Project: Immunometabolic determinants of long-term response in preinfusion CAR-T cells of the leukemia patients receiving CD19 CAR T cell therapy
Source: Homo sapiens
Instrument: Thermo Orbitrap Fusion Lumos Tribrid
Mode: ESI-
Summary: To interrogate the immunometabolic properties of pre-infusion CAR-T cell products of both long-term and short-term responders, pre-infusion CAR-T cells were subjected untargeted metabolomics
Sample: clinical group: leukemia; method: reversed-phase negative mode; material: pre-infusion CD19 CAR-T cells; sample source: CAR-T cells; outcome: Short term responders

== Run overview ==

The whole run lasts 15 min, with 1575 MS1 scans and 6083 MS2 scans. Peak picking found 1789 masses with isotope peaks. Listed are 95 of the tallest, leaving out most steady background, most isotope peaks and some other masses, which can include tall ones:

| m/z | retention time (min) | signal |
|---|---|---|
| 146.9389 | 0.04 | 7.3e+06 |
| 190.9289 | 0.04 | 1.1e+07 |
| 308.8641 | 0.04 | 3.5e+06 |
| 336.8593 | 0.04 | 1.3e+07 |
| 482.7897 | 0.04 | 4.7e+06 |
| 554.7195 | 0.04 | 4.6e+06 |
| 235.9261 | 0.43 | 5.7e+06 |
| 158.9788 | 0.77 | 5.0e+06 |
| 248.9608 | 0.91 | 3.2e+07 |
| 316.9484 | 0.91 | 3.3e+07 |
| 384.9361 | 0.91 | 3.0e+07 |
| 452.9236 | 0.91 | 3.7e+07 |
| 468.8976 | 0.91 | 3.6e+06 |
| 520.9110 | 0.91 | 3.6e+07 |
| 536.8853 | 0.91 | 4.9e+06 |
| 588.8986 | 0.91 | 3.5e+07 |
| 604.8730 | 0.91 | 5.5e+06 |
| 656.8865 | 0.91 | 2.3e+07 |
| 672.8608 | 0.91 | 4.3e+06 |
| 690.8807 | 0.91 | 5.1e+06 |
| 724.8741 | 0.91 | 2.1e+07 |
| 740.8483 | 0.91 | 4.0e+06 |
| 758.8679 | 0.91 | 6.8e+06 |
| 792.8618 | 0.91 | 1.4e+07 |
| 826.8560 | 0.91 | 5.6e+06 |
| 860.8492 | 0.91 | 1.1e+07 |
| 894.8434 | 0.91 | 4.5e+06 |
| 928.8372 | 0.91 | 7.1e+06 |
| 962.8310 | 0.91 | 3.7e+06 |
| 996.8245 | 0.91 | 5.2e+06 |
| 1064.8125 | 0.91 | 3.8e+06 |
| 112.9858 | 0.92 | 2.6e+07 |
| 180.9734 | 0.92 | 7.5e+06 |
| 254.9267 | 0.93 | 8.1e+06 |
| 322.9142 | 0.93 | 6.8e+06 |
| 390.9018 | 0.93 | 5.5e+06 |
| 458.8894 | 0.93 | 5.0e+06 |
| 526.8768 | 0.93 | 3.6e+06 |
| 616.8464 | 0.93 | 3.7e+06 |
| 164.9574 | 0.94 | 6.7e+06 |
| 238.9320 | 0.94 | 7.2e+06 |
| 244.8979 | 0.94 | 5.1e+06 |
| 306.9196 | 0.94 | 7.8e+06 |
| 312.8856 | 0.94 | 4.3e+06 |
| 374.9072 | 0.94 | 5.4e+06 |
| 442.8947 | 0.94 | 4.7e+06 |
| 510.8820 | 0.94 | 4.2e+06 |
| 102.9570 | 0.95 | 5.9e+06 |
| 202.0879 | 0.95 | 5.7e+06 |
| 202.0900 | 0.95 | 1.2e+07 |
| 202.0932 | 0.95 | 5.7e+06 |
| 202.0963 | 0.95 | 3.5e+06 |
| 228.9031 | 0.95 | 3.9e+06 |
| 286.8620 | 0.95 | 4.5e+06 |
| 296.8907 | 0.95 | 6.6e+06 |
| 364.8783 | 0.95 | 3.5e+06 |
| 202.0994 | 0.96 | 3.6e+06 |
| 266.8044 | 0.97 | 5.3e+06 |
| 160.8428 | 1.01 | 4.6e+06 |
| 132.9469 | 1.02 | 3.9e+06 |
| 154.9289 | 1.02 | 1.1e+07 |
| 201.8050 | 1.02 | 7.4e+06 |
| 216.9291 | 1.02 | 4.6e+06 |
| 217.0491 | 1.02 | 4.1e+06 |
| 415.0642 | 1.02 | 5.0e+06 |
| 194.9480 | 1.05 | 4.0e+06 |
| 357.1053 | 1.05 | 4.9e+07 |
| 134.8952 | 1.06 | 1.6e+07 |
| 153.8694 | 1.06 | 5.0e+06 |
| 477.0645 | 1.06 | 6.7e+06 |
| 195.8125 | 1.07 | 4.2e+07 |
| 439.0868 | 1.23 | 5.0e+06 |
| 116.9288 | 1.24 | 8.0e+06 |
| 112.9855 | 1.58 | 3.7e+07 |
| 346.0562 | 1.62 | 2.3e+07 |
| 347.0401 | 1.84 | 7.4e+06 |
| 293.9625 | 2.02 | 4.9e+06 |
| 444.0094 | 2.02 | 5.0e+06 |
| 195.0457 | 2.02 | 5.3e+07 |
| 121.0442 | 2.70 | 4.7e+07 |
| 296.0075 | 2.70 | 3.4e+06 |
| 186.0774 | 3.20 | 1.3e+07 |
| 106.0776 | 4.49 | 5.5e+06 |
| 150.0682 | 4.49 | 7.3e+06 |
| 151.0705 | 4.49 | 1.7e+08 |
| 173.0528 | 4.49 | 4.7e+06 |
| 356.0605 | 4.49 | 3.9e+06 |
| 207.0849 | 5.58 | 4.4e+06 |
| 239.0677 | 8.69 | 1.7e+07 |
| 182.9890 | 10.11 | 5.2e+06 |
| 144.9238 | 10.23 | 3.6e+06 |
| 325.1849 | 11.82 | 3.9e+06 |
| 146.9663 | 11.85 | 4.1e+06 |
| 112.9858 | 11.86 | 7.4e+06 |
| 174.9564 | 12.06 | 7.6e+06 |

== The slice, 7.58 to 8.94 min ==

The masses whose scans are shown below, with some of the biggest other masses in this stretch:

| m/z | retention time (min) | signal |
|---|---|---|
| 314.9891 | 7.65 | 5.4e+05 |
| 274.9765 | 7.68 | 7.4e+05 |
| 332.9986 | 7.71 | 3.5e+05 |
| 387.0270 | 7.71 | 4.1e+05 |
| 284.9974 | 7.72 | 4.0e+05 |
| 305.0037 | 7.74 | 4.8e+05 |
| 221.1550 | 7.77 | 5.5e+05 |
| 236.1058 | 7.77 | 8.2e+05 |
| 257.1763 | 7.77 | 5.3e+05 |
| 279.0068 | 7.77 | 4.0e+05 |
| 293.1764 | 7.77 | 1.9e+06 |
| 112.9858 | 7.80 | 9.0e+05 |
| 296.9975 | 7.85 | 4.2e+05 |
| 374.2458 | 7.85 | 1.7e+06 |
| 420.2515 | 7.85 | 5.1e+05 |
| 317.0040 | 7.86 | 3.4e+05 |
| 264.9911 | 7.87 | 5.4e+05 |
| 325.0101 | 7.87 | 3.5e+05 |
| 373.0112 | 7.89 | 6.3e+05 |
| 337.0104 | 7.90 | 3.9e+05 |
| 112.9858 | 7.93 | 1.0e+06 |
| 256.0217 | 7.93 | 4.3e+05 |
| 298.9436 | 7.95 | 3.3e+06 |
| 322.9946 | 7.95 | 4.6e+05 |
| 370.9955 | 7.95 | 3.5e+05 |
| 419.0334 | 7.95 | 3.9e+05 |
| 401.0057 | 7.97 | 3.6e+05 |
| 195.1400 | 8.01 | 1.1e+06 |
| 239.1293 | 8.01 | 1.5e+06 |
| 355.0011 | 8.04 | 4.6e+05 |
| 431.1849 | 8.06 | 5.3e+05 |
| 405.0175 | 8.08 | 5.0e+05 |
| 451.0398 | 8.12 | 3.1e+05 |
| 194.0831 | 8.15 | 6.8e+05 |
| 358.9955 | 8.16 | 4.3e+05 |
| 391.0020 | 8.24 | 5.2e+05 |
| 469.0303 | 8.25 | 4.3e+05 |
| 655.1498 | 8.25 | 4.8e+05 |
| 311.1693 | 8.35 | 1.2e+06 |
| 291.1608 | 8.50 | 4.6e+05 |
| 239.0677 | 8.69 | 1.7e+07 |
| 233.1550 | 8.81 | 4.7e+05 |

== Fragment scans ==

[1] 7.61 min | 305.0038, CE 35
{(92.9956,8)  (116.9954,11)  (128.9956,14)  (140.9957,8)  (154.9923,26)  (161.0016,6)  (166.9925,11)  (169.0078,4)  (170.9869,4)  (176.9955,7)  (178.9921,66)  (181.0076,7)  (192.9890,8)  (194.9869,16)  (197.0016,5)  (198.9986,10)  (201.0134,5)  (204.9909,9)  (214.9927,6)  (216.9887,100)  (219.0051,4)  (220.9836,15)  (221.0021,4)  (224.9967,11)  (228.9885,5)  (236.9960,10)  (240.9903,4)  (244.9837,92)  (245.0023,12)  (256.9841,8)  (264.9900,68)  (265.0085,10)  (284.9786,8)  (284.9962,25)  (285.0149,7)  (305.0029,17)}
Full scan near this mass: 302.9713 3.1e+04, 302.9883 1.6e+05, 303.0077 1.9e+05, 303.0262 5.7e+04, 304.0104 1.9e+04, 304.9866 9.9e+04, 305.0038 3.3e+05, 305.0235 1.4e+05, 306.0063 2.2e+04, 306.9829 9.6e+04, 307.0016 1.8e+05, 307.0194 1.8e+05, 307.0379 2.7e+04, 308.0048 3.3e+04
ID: Likely metal adduct ion. (p = 0.66)

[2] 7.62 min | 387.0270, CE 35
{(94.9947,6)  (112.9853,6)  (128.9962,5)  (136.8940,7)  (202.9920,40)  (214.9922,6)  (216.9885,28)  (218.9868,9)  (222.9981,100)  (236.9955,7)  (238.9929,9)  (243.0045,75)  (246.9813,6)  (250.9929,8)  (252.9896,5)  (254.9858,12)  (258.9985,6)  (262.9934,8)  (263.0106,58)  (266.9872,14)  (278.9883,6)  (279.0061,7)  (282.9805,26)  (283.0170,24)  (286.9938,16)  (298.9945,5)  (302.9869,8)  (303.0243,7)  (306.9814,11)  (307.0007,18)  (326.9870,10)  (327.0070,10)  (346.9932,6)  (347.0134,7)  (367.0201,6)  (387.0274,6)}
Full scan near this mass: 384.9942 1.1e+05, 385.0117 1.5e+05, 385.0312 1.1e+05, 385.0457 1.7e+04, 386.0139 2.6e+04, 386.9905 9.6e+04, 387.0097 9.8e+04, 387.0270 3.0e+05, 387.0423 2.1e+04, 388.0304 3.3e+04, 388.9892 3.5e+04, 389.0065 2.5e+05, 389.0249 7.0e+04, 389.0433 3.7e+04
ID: Reads as salt cluster ion (C10H15O10Na4-). A better scan would help confirm this. (p = 0.77)

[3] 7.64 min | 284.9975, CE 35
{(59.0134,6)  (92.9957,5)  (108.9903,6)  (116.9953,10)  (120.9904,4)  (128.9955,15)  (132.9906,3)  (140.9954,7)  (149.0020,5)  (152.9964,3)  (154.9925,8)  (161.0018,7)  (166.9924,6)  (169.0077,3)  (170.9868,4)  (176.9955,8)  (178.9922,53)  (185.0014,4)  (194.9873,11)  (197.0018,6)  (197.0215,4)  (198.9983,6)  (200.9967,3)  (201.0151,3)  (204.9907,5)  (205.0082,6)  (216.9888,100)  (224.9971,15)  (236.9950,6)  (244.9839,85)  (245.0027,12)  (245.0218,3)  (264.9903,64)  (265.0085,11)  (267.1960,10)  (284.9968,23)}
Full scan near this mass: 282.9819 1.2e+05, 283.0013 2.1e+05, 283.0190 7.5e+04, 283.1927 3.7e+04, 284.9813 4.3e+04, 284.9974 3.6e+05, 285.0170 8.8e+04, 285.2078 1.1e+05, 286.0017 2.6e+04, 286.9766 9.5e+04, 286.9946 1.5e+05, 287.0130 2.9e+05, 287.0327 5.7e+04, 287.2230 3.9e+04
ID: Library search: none. No formula scored well. Neutral losses: HF to 264.9903.

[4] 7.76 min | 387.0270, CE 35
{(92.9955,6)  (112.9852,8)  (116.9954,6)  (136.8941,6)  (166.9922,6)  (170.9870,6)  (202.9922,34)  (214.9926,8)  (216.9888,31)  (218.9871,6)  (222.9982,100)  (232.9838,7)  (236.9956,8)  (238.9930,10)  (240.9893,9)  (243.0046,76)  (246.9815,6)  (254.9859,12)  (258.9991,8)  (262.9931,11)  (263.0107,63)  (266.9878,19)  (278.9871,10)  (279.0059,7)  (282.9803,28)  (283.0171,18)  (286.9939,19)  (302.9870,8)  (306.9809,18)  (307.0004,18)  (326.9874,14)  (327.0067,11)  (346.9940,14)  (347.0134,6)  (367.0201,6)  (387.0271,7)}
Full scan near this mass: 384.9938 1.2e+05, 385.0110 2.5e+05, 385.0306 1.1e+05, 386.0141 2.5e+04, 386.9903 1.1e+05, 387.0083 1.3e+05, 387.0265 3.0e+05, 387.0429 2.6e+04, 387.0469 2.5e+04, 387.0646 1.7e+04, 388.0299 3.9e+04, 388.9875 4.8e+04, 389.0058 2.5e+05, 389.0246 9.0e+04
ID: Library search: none. Tentative formulas, best first: C15H10F3N2O5S- 0.14. The spectrum may be mixed.

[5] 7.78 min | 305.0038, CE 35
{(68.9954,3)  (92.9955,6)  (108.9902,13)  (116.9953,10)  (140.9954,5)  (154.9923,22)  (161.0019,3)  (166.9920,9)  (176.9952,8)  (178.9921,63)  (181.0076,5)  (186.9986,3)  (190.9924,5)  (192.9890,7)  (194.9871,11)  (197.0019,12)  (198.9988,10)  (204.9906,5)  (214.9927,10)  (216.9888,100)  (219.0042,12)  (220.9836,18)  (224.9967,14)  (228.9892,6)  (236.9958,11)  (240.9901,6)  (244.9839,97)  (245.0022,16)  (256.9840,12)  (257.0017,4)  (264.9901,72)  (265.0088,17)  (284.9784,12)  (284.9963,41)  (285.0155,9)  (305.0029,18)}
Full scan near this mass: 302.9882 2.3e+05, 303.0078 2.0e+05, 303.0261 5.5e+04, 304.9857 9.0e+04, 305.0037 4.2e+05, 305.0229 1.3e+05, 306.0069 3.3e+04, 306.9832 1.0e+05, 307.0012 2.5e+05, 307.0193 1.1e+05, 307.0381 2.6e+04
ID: Likely metal adduct ion. (p = 0.66)

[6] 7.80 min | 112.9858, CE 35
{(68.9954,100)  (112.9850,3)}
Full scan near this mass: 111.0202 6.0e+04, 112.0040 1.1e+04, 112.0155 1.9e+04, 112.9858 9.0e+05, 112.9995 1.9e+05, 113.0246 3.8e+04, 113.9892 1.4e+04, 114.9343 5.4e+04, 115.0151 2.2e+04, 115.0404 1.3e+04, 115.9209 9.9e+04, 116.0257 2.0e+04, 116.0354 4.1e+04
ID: [M-H]- of C2HF3O2, probably Trifluoroacetic acid, O=C(O)C(F)(F)F. A better scan would help confirm this. (p = 0.77).
Assigned peaks:
  68.9954: CF3-
  112.9850: C2F3O2- precursor
Chance of each structure for C2HF3O2 [M-H]-:
  Trifluoroacetic acid, O=C(O)C(F)(F)F, p=0.77
  not listed, p=0.23

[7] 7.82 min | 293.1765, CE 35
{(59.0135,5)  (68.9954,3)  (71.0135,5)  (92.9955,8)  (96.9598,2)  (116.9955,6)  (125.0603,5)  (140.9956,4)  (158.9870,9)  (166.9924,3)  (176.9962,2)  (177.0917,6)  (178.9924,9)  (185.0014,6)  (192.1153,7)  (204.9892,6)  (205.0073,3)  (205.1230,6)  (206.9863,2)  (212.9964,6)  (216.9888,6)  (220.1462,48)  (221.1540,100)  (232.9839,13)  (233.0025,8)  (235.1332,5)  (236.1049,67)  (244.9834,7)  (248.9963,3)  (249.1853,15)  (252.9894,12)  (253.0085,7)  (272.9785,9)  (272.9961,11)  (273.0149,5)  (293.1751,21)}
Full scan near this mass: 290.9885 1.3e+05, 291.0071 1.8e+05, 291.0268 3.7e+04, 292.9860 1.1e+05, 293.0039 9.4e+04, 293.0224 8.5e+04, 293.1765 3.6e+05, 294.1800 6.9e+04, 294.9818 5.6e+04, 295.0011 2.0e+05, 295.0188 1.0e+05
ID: Ion formula C17H25O4-; adduct and structure open. (p = 1.00). Class: Prenol lipids.
Assigned peaks:
  59.0135: C2H3O2-
  71.0135: C3H3O2-
  125.0603: C7H9O2-
  177.0917: C11H13O2-
  205.1230: C13H17O2-
  220.1462: C14H20O2-•
  221.1540: C14H21O2-
  235.1332: C14H19O3-
  236.1049: C13H16O4-•
  249.1853: C16H25O2-
  293.1751: C17H25O4- precursor
Chance of each structure for C17H28O5 [M-H-H2O]-:
  Arteether, CCOC1OC2OC3(C)CCC4C(C)CCC(C1C)C24OO3, p=0.26
  not listed, p=0.74

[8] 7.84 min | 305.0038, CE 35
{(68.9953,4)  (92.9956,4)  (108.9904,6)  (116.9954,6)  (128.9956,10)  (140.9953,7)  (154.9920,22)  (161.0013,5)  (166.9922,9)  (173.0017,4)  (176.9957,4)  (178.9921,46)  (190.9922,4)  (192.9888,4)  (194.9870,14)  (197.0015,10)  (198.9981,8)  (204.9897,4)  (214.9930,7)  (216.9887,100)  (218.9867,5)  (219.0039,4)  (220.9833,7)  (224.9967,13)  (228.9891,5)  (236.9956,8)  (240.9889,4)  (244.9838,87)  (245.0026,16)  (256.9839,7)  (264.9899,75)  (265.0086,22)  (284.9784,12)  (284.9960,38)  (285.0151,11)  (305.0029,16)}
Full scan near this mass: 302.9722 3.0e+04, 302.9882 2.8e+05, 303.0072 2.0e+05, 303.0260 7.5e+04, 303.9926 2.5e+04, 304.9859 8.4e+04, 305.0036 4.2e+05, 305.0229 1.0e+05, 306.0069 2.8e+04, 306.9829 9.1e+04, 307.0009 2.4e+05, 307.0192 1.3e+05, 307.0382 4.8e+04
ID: Likely metal adduct ion. (p = 0.66)

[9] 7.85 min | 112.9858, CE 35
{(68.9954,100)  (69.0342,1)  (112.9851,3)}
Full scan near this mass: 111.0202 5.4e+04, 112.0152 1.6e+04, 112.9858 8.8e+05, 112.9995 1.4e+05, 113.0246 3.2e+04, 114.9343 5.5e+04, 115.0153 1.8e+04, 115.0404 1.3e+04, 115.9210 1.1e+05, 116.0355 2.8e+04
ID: [M-H]- of C2HF3O2, probably Trifluoroacetic acid, O=C(O)C(F)(F)F. (p = 0.77). Class: Carboxylic acids and derivatives. A better scan would help confirm this.
Assigned peaks:
  68.9954: CF3-
  112.9851: C2F3O2- precursor
Chance of each structure for C2HF3O2 [M-H]-:
  Trifluoroacetic acid, O=C(O)C(F)(F)F, p=0.77
  not listed, p=0.23

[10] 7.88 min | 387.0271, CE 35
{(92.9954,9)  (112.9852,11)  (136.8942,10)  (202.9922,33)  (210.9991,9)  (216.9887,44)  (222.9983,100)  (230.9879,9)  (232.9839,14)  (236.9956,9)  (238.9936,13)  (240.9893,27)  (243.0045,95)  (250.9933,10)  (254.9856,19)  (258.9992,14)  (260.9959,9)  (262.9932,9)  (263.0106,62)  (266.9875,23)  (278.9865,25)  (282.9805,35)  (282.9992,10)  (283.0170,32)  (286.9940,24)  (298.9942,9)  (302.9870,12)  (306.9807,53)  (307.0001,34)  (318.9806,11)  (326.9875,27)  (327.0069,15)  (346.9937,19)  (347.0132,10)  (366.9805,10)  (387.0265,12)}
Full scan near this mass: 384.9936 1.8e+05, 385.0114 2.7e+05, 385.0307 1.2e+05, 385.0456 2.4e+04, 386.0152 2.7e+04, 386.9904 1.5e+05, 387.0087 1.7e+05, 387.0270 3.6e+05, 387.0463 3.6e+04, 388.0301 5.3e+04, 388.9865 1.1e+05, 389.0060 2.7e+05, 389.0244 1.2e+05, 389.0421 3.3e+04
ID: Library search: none. Tentative formulas, best first: C15H10F3N2O5S- 0.16.

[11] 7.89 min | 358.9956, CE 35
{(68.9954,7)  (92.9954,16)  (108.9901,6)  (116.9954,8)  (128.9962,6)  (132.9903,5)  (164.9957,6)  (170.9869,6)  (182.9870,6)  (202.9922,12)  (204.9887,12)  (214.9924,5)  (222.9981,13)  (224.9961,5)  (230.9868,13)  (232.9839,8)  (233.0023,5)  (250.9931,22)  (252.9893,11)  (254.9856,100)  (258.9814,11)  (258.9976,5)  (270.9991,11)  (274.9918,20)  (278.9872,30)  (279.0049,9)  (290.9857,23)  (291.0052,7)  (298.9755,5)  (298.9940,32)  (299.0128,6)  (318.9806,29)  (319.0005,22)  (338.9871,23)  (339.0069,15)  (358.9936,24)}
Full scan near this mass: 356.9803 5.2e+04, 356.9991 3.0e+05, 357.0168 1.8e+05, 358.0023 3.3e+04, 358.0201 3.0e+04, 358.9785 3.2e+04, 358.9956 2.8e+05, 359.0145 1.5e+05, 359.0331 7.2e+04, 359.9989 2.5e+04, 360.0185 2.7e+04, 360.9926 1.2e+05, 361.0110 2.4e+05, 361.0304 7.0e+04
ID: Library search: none. Tentative formulas, best first: C15H7ClF3O5- 0.22. Neutral losses: HF to 338.9871.

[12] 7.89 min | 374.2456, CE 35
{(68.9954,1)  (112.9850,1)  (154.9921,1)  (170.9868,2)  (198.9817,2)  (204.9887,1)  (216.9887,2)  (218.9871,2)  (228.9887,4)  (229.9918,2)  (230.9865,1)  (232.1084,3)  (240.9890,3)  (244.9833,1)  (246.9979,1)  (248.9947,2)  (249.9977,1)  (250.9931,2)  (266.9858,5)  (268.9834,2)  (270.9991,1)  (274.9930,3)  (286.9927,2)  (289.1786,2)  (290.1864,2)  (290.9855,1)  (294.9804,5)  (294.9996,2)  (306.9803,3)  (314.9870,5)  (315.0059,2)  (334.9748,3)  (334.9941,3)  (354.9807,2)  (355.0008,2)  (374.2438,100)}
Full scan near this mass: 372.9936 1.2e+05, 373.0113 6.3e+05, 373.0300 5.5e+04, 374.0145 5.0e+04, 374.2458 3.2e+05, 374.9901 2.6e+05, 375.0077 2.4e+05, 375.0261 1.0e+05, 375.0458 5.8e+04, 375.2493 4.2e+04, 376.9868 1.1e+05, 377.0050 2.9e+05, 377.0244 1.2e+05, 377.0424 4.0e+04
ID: Best ion formula, uncertain: C21H32N3O3-. A better scan would help confirm this.

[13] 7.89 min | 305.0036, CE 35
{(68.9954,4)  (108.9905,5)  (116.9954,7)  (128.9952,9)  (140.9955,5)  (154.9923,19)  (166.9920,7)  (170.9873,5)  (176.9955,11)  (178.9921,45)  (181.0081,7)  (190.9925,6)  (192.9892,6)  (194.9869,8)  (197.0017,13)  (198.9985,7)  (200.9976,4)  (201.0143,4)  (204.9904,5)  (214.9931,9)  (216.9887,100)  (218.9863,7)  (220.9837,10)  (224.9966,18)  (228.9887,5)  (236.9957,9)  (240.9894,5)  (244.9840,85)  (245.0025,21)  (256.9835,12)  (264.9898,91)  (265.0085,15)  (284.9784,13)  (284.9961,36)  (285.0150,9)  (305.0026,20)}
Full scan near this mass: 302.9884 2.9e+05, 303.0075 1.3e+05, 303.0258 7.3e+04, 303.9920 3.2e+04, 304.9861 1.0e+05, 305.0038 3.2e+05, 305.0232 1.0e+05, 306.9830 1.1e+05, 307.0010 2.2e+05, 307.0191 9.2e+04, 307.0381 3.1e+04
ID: Likely metal adduct ion. (p = 0.66)

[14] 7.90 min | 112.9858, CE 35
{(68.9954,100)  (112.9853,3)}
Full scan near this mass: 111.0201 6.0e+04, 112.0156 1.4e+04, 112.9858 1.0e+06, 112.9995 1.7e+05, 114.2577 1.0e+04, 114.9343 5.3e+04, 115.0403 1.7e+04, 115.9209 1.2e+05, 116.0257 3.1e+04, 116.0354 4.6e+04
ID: [M-H]- of C2HF3O2, probably Trifluoroacetic acid, O=C(O)C(F)(F)F. A better scan would help confirm this. (p = 0.77).
Assigned peaks:
  68.9954: CF3-
  112.9853: C2F3O2- precursor
Chance of each structure for C2HF3O2 [M-H]-:
  Trifluoroacetic acid, O=C(O)C(F)(F)F, p=0.77
  not listed, p=0.23

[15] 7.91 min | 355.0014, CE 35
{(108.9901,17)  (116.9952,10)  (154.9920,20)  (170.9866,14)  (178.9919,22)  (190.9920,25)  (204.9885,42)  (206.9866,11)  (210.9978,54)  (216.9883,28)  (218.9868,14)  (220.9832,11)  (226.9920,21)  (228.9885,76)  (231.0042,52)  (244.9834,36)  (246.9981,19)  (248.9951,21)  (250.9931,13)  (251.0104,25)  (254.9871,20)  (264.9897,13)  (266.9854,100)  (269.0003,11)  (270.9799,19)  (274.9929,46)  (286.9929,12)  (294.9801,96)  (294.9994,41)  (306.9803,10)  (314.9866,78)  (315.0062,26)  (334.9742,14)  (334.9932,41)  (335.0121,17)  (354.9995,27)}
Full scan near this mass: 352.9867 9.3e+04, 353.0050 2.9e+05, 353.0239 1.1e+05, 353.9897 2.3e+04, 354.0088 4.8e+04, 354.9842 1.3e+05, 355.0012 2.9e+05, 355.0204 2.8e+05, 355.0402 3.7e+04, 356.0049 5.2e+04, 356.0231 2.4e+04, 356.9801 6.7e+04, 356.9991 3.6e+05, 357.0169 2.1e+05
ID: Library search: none. No formula scored well. Neutral losses: HF to 334.9932. The spectrum may be mixed.

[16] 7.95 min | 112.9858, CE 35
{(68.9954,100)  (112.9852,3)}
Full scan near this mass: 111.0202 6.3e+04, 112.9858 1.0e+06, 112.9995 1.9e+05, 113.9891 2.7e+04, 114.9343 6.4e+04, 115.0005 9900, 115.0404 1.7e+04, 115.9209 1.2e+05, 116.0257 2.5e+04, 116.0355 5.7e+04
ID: [M-H]- of C2HF3O2, probably Trifluoroacetic acid, O=C(O)C(F)(F)F. A better scan would help confirm this. (p = 0.77).
Assigned peaks:
  68.9954: CF3-
  112.9852: C2F3O2- precursor
Chance of each structure for C2HF3O2 [M-H]-:
  Trifluoroacetic acid, O=C(O)C(F)(F)F, p=0.77
  not listed, p=0.23

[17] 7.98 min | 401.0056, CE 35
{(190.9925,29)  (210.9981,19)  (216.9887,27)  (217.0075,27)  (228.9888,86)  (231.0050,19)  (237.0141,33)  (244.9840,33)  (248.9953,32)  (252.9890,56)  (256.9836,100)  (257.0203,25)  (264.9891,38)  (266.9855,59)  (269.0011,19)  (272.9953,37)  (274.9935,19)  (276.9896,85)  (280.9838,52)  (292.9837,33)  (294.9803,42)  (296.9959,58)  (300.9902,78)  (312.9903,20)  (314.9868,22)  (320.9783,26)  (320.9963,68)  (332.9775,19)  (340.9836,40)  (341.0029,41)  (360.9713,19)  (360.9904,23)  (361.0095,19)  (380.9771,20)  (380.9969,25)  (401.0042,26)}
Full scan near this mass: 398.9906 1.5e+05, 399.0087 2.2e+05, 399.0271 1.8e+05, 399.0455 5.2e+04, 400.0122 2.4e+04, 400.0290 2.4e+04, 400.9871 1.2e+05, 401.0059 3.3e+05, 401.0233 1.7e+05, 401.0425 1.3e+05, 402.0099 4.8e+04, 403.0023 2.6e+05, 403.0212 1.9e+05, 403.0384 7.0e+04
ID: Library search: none. No formula scored well. Neutral losses: C2H4O2 to 340.9836. The spectrum may be mixed.

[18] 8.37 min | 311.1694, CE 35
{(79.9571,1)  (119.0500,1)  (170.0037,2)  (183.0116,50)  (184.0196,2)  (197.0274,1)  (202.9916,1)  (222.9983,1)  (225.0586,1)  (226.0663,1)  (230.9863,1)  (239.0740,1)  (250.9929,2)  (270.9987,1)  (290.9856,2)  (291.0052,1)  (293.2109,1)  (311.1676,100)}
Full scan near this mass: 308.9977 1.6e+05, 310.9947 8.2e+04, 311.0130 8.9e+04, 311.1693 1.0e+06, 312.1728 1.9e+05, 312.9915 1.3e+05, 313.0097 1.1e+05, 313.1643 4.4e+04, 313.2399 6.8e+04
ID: C17H27O3S-; most likely C17H28O3S as [M-H]-. No structure assigned. (p = 1.00).
Assigned peaks:
  183.0116: C8H7O3S-
  311.1676: C17H27O3S- precursor
Chance of each structure for C17H28O3S [M-H]-:
  4-undecan-6-ylbenzenesulfonic acid, CCCCCC(CCCCC)c1ccc(S(=O)(=O)O)cc1, p=0.07
  4-undecan-3-ylbenzenesulfonic acid, CCCCCCCCC(CC)c1ccc(S(=O)(=O)O)cc1, p=0.04
  C11-LAS, CCCCCCC(CCCC)c1ccc(S(=O)(=O)O)cc1, p=0.03
  not listed, p=0.86

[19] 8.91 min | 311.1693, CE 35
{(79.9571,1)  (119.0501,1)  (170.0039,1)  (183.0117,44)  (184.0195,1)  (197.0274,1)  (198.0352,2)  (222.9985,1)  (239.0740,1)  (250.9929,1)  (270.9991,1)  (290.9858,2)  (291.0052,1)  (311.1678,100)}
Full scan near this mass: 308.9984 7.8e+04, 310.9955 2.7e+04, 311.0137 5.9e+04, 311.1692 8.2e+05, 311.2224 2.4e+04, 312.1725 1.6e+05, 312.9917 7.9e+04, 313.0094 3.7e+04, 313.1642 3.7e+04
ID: Ion formula C17H27O3S-; adduct and structure open. (p = 1.00). Class: Benzene and substituted derivatives.
Assigned peaks:
  183.0117: C8H7O3S-
  311.1678: C17H27O3S- precursor

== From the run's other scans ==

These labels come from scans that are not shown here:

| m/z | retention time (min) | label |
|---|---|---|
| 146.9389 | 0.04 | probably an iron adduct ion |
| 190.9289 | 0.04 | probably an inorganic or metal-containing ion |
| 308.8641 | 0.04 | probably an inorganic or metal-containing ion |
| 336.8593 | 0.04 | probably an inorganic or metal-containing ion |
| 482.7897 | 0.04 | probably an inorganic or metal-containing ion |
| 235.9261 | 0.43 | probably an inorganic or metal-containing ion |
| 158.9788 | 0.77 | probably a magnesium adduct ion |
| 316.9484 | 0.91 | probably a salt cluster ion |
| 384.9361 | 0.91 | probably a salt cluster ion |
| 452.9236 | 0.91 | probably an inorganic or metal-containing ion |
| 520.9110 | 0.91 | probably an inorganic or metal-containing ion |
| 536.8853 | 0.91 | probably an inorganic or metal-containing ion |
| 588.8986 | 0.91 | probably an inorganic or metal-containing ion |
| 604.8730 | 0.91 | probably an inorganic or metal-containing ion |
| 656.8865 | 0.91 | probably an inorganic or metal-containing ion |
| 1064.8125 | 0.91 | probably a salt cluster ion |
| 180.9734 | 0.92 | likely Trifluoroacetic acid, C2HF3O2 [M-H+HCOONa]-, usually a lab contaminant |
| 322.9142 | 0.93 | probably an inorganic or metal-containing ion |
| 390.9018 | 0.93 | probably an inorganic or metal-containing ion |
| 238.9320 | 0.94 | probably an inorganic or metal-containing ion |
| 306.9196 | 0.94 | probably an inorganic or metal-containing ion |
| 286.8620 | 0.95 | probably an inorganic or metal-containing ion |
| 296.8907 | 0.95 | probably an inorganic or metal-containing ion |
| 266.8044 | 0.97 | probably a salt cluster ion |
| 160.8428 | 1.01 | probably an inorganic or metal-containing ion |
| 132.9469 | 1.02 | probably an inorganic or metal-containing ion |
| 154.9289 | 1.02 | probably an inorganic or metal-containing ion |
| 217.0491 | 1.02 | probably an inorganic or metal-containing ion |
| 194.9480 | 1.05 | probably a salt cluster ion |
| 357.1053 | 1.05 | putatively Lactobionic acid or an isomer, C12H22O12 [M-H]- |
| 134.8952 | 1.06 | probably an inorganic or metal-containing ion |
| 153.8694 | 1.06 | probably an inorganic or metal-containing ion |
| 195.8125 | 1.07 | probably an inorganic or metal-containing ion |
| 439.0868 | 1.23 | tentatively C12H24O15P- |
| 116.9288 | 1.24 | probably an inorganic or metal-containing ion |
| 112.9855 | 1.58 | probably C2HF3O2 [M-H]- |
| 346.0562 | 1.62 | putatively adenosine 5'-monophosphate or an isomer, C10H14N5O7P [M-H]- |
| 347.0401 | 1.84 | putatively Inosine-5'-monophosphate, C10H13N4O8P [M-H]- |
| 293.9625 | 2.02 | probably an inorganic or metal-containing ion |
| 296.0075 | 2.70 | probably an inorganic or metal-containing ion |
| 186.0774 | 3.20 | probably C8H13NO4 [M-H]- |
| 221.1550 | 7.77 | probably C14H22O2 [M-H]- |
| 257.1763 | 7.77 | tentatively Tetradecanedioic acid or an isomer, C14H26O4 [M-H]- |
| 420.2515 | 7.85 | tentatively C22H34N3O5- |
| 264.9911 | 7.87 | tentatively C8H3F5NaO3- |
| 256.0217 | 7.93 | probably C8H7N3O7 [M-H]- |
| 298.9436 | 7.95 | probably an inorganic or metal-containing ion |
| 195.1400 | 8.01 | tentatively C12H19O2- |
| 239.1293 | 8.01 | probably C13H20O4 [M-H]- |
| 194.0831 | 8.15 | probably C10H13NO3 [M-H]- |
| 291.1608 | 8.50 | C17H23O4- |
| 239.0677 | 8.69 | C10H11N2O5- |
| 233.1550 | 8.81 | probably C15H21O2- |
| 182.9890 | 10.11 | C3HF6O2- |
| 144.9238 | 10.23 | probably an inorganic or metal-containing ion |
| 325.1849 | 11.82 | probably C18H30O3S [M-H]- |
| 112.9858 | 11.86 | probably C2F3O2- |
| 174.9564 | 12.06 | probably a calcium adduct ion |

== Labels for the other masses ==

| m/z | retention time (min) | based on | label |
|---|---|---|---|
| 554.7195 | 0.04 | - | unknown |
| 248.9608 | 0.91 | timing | probably [2M+Na-2H]- of the molecule that gives 180.9734 (likely Trifluoroacetic acid), usually a lab contaminant |
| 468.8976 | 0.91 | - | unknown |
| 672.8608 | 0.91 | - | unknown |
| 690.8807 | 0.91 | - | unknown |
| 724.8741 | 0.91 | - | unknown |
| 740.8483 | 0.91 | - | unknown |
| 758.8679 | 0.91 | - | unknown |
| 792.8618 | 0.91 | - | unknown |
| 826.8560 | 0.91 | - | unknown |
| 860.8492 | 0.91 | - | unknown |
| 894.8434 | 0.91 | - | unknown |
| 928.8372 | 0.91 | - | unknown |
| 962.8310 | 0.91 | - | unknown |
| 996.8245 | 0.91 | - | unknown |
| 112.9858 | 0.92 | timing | probably [M-H]- of the molecule that gives 180.9734 (likely Trifluoroacetic acid), usually a lab contaminant |
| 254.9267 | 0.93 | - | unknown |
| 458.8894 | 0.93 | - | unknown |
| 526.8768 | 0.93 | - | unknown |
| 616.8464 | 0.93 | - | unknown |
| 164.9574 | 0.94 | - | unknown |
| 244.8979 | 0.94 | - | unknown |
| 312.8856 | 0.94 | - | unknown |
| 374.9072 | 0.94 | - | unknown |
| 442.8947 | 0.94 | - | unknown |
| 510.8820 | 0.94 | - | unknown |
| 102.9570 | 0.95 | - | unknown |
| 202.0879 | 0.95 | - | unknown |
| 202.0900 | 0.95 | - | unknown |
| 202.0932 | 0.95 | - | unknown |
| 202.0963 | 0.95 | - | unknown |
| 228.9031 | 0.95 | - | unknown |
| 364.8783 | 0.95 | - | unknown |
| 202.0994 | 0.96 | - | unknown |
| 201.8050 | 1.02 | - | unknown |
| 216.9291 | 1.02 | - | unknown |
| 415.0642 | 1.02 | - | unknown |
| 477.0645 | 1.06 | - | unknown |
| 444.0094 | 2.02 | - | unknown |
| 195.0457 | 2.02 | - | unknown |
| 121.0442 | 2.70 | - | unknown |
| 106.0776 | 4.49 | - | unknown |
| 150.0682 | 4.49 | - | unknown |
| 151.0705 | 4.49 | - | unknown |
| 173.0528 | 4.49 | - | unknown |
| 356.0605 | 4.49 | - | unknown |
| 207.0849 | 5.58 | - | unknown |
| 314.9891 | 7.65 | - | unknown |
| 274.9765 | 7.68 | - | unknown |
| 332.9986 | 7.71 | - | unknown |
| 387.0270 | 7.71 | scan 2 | probably a salt cluster ion |
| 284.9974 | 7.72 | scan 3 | unknown |
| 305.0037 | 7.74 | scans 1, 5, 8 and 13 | probably a metal adduct ion |
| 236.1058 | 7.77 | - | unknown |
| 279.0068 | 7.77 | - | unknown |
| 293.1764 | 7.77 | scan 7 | C17H25O4- |
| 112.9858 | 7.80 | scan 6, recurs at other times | likely Trifluoroacetic acid, C2HF3O2 [M-H]-, usually a lab contaminant (perhaps background, or a peak's tail) |
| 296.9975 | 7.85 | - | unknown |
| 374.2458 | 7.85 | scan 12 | tentatively C21H32N3O3- |
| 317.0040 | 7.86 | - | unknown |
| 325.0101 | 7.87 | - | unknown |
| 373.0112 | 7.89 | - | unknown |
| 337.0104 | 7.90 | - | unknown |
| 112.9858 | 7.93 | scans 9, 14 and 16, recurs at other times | likely Trifluoroacetic acid, C2HF3O2 [M-H]-, usually a lab contaminant (perhaps background, or a peak's tail) |
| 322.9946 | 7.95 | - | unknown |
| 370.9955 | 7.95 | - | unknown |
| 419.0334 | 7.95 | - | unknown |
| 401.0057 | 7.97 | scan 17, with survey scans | probably an isotope peak of 399.0081 |
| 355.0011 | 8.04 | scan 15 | unknown |
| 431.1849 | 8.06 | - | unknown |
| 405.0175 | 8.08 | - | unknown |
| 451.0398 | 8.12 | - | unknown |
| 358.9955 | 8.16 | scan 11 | unknown |
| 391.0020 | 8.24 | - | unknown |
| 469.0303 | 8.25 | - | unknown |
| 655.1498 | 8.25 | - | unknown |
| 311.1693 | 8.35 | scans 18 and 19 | probably C17H28O3S [M-H]- |
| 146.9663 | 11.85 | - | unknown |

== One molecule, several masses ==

- At 0.92 min, 3 masses probably come from one molecule, likely Trifluoroacetic acid (C2HF3O2), usually a lab contaminant: 180.9734 [M-H+HCOONa]-, 112.9858 [M-H]- and 248.9608 [2M+Na-2H]-.